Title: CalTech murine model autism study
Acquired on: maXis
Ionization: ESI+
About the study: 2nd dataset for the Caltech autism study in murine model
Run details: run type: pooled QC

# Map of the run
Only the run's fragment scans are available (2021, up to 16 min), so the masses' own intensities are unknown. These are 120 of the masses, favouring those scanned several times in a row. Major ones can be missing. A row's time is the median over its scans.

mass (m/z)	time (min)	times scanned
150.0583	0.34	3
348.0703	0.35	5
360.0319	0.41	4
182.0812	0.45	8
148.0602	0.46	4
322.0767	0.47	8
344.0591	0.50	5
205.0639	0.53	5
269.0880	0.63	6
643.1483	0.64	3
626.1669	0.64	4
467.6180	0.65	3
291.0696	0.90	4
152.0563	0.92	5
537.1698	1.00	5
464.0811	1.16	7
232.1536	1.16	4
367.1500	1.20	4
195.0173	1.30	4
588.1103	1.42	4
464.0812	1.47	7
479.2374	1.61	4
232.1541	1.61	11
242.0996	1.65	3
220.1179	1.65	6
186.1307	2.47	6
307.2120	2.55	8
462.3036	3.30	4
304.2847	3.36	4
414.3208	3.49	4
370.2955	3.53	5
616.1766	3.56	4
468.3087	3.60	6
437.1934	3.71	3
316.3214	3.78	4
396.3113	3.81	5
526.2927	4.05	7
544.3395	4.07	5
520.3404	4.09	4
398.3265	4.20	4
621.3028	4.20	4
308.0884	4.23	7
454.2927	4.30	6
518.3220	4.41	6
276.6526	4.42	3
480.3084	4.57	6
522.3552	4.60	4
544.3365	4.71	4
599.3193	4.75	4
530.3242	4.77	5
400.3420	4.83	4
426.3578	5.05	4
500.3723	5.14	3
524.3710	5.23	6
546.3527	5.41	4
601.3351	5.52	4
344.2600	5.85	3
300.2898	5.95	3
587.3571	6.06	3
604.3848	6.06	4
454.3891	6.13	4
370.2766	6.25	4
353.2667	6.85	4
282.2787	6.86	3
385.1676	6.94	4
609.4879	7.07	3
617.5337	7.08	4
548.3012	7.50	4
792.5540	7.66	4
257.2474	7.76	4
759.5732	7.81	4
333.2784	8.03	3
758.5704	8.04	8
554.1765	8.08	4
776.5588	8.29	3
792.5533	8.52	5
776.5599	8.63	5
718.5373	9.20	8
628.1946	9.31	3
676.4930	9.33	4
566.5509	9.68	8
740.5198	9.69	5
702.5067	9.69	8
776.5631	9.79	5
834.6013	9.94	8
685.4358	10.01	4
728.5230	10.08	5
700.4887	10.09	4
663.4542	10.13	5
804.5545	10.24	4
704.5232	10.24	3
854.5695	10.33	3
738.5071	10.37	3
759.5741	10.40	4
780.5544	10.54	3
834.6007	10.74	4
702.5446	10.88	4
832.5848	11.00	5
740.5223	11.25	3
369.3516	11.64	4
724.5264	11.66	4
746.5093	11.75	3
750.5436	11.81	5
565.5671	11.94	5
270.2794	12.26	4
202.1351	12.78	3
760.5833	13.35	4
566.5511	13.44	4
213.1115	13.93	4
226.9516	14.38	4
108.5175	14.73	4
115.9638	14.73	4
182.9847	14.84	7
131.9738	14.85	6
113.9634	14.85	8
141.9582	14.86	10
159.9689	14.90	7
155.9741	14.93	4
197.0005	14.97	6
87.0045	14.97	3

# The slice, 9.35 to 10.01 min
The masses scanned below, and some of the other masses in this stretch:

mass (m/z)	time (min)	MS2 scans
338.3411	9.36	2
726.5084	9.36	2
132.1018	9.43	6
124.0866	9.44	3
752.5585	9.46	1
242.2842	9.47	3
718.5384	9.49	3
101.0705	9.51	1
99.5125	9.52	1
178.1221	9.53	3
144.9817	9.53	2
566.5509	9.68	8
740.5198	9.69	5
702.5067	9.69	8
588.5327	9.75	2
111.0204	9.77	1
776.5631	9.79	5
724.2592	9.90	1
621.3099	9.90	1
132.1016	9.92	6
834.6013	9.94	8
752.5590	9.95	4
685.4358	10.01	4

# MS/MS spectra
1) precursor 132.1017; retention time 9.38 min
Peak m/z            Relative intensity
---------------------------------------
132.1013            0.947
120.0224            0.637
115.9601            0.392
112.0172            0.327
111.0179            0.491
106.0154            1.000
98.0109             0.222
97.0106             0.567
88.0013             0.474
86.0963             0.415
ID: C6H14NO2+; most likely C6H13NO2 as [M+H]+. No structure assigned. Much of the strong signal is not assigned to this ion.

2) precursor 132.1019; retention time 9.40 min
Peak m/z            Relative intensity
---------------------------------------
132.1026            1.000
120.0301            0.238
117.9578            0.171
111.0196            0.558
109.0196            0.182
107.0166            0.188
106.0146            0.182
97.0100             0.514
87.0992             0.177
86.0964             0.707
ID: C6H14NO2+; most likely C6H13NO2 as [M+H]+. No structure assigned. Much of the strong signal is not assigned to this ion.

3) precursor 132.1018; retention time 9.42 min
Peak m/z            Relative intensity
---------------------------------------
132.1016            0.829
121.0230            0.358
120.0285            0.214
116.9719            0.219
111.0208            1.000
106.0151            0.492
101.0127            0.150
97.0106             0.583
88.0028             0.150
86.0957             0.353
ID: C6H14NO2+; most likely C6H13NO2 as [M+H]+. No structure assigned. Much of the strong signal is not assigned to this ion.

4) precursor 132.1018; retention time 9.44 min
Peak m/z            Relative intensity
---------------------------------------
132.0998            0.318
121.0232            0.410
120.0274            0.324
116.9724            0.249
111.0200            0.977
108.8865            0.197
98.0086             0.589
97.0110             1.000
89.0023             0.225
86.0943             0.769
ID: C6H14NO2+; most likely C6H13NO2 as [M+H]+. No structure assigned. Much of the strong signal is not assigned to this ion.

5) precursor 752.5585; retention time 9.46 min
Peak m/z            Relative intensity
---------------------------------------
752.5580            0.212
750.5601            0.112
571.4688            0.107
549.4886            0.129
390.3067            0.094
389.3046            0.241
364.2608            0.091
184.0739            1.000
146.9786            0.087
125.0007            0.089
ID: Best ion formula, uncertain: C43H79NO7P+. Estimated probability 0.87. Likely class: Glycerophospholipids.
Assigned peaks: 184.0739 C5H15NO4P+; 364.2608 C18H39NO4P+; 389.3046 C25H41O3+; 549.4886 C35H65O4+; 571.4688 C37H63O4+ (C6H16NO3P lost); 752.5580 C43H79NO7P+ precursor

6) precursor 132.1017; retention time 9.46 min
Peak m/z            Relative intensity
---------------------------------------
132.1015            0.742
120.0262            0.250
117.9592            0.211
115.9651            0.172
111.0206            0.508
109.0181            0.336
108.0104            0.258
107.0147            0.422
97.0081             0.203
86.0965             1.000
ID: Tentatively Leucine, CC(C)CC(N)C(=O)O or a related isomer (C6H13NO2, [M+H]+). Much of the strong signal is not assigned to this ion.

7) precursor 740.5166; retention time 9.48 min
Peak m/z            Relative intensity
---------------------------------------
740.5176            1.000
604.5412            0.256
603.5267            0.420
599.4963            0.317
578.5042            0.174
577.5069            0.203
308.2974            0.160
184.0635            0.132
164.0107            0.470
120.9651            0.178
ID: Best ion formula, uncertain: C39H76NNaO8P+. Another ion of the same compound would help confirm this.

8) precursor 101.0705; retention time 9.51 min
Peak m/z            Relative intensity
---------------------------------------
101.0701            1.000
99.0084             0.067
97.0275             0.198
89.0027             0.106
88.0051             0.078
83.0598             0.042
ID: Best ion formula, uncertain: C4H9N2O+. A better scan would help confirm this.

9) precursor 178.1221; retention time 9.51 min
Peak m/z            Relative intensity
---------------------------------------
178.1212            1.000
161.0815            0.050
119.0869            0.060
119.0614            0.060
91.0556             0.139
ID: The ion is C11H16NO+. A better scan would help confirm this.

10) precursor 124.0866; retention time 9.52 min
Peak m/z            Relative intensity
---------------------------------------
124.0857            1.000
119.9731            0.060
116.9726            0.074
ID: Best ion formula, uncertain: C6H10N3+. A better scan would help confirm this.

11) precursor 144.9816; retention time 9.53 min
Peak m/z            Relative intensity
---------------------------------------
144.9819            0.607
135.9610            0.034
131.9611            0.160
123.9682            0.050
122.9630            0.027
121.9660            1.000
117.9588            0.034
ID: Likely inorganic or metal-containing ion. Estimated probability 0.80.

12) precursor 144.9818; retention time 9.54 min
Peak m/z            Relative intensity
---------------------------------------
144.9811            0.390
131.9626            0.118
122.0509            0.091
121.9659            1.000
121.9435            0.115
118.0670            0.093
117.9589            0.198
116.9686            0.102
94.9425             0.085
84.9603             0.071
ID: Best ion formula, uncertain: C2H7ClO3P+. A better scan would help confirm this. Much of the strong signal is not assigned to this ion.

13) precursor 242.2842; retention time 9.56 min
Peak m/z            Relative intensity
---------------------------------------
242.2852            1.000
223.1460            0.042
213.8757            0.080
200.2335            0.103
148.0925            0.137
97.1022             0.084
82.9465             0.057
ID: The ion is C16H36N+.

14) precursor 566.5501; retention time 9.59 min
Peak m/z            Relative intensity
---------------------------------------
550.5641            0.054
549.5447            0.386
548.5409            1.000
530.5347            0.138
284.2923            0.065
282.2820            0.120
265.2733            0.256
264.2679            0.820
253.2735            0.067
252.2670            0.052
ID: Tentative formulas, best first: C36H72NO3+, score 0.91. The first would be C36H71NO3 as [M+H]+. If C36H72NO3+: fragment formulas: 548.5409 C36H70NO2+, 264.2679 C18H34N+. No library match.

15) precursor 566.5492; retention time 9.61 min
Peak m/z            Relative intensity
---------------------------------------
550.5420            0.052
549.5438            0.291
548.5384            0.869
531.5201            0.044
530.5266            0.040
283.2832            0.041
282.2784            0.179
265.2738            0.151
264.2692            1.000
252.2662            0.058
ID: The fragments point to ceramide: Cer 18:1;O2/18:0, C36H71NO3, [M+H]+.
Assigned peaks: 264.2692 C18H34N+; 282.2784 C18H36NO+; 530.5266 C36H68NO+ (2 H2O lost); 548.5384 C36H70NO2+ (H2O lost)

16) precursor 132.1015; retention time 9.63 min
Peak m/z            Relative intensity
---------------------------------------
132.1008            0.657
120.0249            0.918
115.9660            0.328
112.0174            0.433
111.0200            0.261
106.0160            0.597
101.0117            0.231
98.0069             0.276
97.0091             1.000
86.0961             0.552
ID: The ion is C6H14NO2+. Much of the strong signal is not assigned to this ion.

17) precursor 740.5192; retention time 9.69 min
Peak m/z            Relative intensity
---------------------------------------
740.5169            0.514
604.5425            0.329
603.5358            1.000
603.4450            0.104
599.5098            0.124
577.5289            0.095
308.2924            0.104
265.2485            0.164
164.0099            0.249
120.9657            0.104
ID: Probably PE 36:4, C41H74NO8P, as [M+H]+. Estimated probability 0.74.
Assigned peaks: 164.0099 C4H7NO4P+; 603.5358 C39H71O4+ (C2H4NO4P lost); 740.5169 C41H75NO8P+ precursor

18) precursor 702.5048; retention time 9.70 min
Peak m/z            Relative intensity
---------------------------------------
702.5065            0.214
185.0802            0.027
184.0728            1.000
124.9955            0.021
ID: Lipid: PC 30:2 (C38H72NO8P, [M+H]+).
Assigned peaks: 184.0728 C5H15NO4P+; 702.5065 C38H73NO8P+ precursor

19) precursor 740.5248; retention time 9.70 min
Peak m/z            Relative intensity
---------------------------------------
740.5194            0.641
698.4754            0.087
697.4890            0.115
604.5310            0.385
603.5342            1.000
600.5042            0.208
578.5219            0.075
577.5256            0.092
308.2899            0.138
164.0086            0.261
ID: Best ion formula, uncertain: C41H75NO8P+. Estimated probability 0.55. Likely class: Glycerophospholipids.
Assigned peaks: 603.5342 C39H71O4+ (C2H4NO4P lost); 604.5310 C38H70NO4+ (C3H5O4P lost); 698.4754 C38H69NO8P+ (C3H6 lost); 740.5194 C41H75NO8P+ precursor

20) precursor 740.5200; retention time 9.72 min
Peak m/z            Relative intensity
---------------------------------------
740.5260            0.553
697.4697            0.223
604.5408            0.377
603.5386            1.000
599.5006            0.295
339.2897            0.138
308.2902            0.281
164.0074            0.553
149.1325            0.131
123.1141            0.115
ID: Losses from the precursor: C2H8NO4P to 599.5006. Low-mass fragments fit 149.1325 C11H17+. Formula: undetermined. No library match.

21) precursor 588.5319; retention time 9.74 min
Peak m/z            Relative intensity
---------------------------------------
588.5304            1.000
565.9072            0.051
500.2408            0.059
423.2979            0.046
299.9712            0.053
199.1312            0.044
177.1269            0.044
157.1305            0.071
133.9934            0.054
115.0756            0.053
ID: Elutes with scan 15, and the two masses fit one molecule, C36H71NO3, as [M+H]+ there and [M+Na]+ here. The ion is then C36H71NNaO3+.

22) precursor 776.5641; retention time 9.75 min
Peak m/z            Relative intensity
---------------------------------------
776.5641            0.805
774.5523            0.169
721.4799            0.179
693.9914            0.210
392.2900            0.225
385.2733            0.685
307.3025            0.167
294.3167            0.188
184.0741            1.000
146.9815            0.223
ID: Formula: undetermined. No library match.

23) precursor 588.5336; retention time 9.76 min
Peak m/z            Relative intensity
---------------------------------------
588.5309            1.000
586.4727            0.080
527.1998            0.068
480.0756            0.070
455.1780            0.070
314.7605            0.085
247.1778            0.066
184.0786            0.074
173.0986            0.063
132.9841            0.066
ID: Comes out with scan 15, and together they fit one molecule, C36H71NO3, as [M+H]+ there and [M+Na]+ here. That would make the ion C36H71NNaO3+.

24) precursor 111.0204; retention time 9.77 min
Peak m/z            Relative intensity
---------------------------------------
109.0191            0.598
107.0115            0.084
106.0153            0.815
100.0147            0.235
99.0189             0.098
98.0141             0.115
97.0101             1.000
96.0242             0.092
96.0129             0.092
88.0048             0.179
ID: Best ion formula, uncertain: C2H8O3P+. A better scan would help confirm this. Much of the strong signal is not assigned to this ion.

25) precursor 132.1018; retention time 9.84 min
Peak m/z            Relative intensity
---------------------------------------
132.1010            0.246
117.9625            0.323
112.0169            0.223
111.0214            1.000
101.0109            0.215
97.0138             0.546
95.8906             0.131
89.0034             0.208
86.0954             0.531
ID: C6H14NO2+; most likely C6H13NO2 as [M+H]+. No structure assigned. Much of the strong signal is not assigned to this ion.

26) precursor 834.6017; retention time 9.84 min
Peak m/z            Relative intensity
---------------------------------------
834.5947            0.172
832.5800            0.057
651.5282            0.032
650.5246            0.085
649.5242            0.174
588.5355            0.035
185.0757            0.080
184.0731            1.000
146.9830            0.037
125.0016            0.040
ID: C48H85NO8P+; most likely C48H84NO8P as [M+H]+. No structure assigned. Estimated probability 0.98. Likely class: Glycerophospholipids.
Assigned peaks: 184.0731 C5H15NO4P+; 834.5947 C48H85NO8P+ precursor

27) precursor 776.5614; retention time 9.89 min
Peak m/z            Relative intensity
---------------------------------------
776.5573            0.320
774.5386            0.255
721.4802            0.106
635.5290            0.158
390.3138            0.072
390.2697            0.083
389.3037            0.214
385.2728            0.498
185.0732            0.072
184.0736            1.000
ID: Best ion formula, uncertain: C45H79NO7P+. A better scan would help confirm this. Estimated probability 0.73.
Assigned peaks: 184.0736 C5H15NO4P+; 385.2728 C25H37O3+; 389.3037 C25H41O3+; 776.5573 C45H79NO7P+ precursor

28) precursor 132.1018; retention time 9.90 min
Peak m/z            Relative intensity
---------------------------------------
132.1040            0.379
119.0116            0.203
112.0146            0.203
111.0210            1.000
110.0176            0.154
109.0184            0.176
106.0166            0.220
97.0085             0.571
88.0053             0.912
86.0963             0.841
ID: The ion is C6H14NO2+. Much of the strong signal is not assigned to this ion.

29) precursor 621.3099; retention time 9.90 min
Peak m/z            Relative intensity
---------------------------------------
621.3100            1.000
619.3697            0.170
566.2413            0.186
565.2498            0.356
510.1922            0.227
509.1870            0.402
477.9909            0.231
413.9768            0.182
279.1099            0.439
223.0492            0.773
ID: Best ion formula, uncertain: C33H51O7P2+.

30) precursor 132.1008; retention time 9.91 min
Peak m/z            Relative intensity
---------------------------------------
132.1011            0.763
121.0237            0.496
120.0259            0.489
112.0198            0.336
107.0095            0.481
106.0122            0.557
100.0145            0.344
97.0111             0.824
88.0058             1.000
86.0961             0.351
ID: Losses from the precursor: CH2O2 to 86.0961. Low-mass fragments fit 86.0961 C5H12N+. Possible markers: 86.0961 (leucine or isoleucine immonium). Formula: undetermined. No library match.

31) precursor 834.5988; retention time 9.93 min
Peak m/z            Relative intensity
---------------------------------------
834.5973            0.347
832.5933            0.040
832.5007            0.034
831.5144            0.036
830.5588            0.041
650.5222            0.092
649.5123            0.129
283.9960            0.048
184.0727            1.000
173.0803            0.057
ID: PC 40:6, C48H84NO8P, [M+H]+; phosphatidylcholine by its class-specific fragments.
Assigned peaks: 173.0803 C8H13O4+; 184.0727 C5H15NO4P+; 283.9960 C10H7NO7P+

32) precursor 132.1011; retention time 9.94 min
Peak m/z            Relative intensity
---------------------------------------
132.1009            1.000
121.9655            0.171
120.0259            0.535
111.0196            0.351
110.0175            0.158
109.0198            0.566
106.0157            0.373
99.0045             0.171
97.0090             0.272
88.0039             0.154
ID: C6H14NO2+; most likely C6H13NO2 as [M+H]+. No structure assigned. Much of the strong signal is not assigned to this ion.

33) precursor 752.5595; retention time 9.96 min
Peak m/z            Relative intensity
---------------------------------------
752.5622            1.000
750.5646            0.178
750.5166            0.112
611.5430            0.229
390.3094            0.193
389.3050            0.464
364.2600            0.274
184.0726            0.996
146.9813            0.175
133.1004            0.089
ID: Low-mass fragments fit 133.1004 C10H13+. Formula: undetermined. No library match.

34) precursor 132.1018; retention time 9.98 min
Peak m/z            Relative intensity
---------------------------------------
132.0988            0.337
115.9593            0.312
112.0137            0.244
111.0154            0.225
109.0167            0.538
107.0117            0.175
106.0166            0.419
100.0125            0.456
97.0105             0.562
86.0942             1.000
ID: The ion is C6H14NO2+. Much of the strong signal is not assigned to this ion.

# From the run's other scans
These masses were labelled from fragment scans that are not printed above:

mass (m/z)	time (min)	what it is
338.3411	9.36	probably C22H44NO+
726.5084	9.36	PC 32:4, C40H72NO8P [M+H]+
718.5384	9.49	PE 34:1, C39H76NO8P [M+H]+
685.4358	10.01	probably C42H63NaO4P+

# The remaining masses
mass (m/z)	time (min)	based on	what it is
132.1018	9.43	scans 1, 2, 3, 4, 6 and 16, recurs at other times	tentatively Leucine or an isomer, C6H13NO2 [M+H]+ (the spectrum may be mixed) (perhaps background, or a peak's tail)
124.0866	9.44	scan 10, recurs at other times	tentatively C6H10N3+ (perhaps background, or a peak's tail)
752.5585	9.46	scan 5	tentatively C43H79NO7P+
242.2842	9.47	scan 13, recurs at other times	probably C16H36N+ (perhaps background, or a peak's tail)
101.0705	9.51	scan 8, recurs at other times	tentatively C4H9N2O+ (perhaps background, or a peak's tail)
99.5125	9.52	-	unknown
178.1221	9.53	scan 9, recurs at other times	probably C11H16NO+ (perhaps background, or a peak's tail)
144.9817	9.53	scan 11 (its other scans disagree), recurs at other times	probably an inorganic or metal-containing ion (perhaps background, or a peak's tail)
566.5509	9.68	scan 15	Cer 18:1;O2/18:0, C36H71NO3 [M+H]+
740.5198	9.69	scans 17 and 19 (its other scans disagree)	likely PE 36:4, C41H74NO8P [M+H]+
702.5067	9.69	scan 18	PC 30:2, C38H72NO8P [M+H]+
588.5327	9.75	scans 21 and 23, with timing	probably [M+Na]+ of the molecule that gives 566.5509 (Cer 18:1;O2/18:0)
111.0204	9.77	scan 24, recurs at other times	tentatively C2H8O3P+ (the spectrum may be mixed) (perhaps background, or a peak's tail)
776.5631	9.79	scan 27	tentatively C45H79NO7P+
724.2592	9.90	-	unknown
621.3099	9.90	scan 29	tentatively C33H51O7P2+
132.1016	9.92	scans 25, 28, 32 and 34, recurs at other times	probably C6H13NO2 [M+H]+ (the spectrum may be mixed) (perhaps background, or a peak's tail)
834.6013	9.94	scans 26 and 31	PC 40:6, C48H84NO8P [M+H]+
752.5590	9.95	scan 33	unknown

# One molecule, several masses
- At 9.68 min, 2 masses probably come from one molecule, Cer 18:1;O2/18:0 (C36H71NO3): 566.5509 [M+H]+ and 588.5327 [M+Na]+.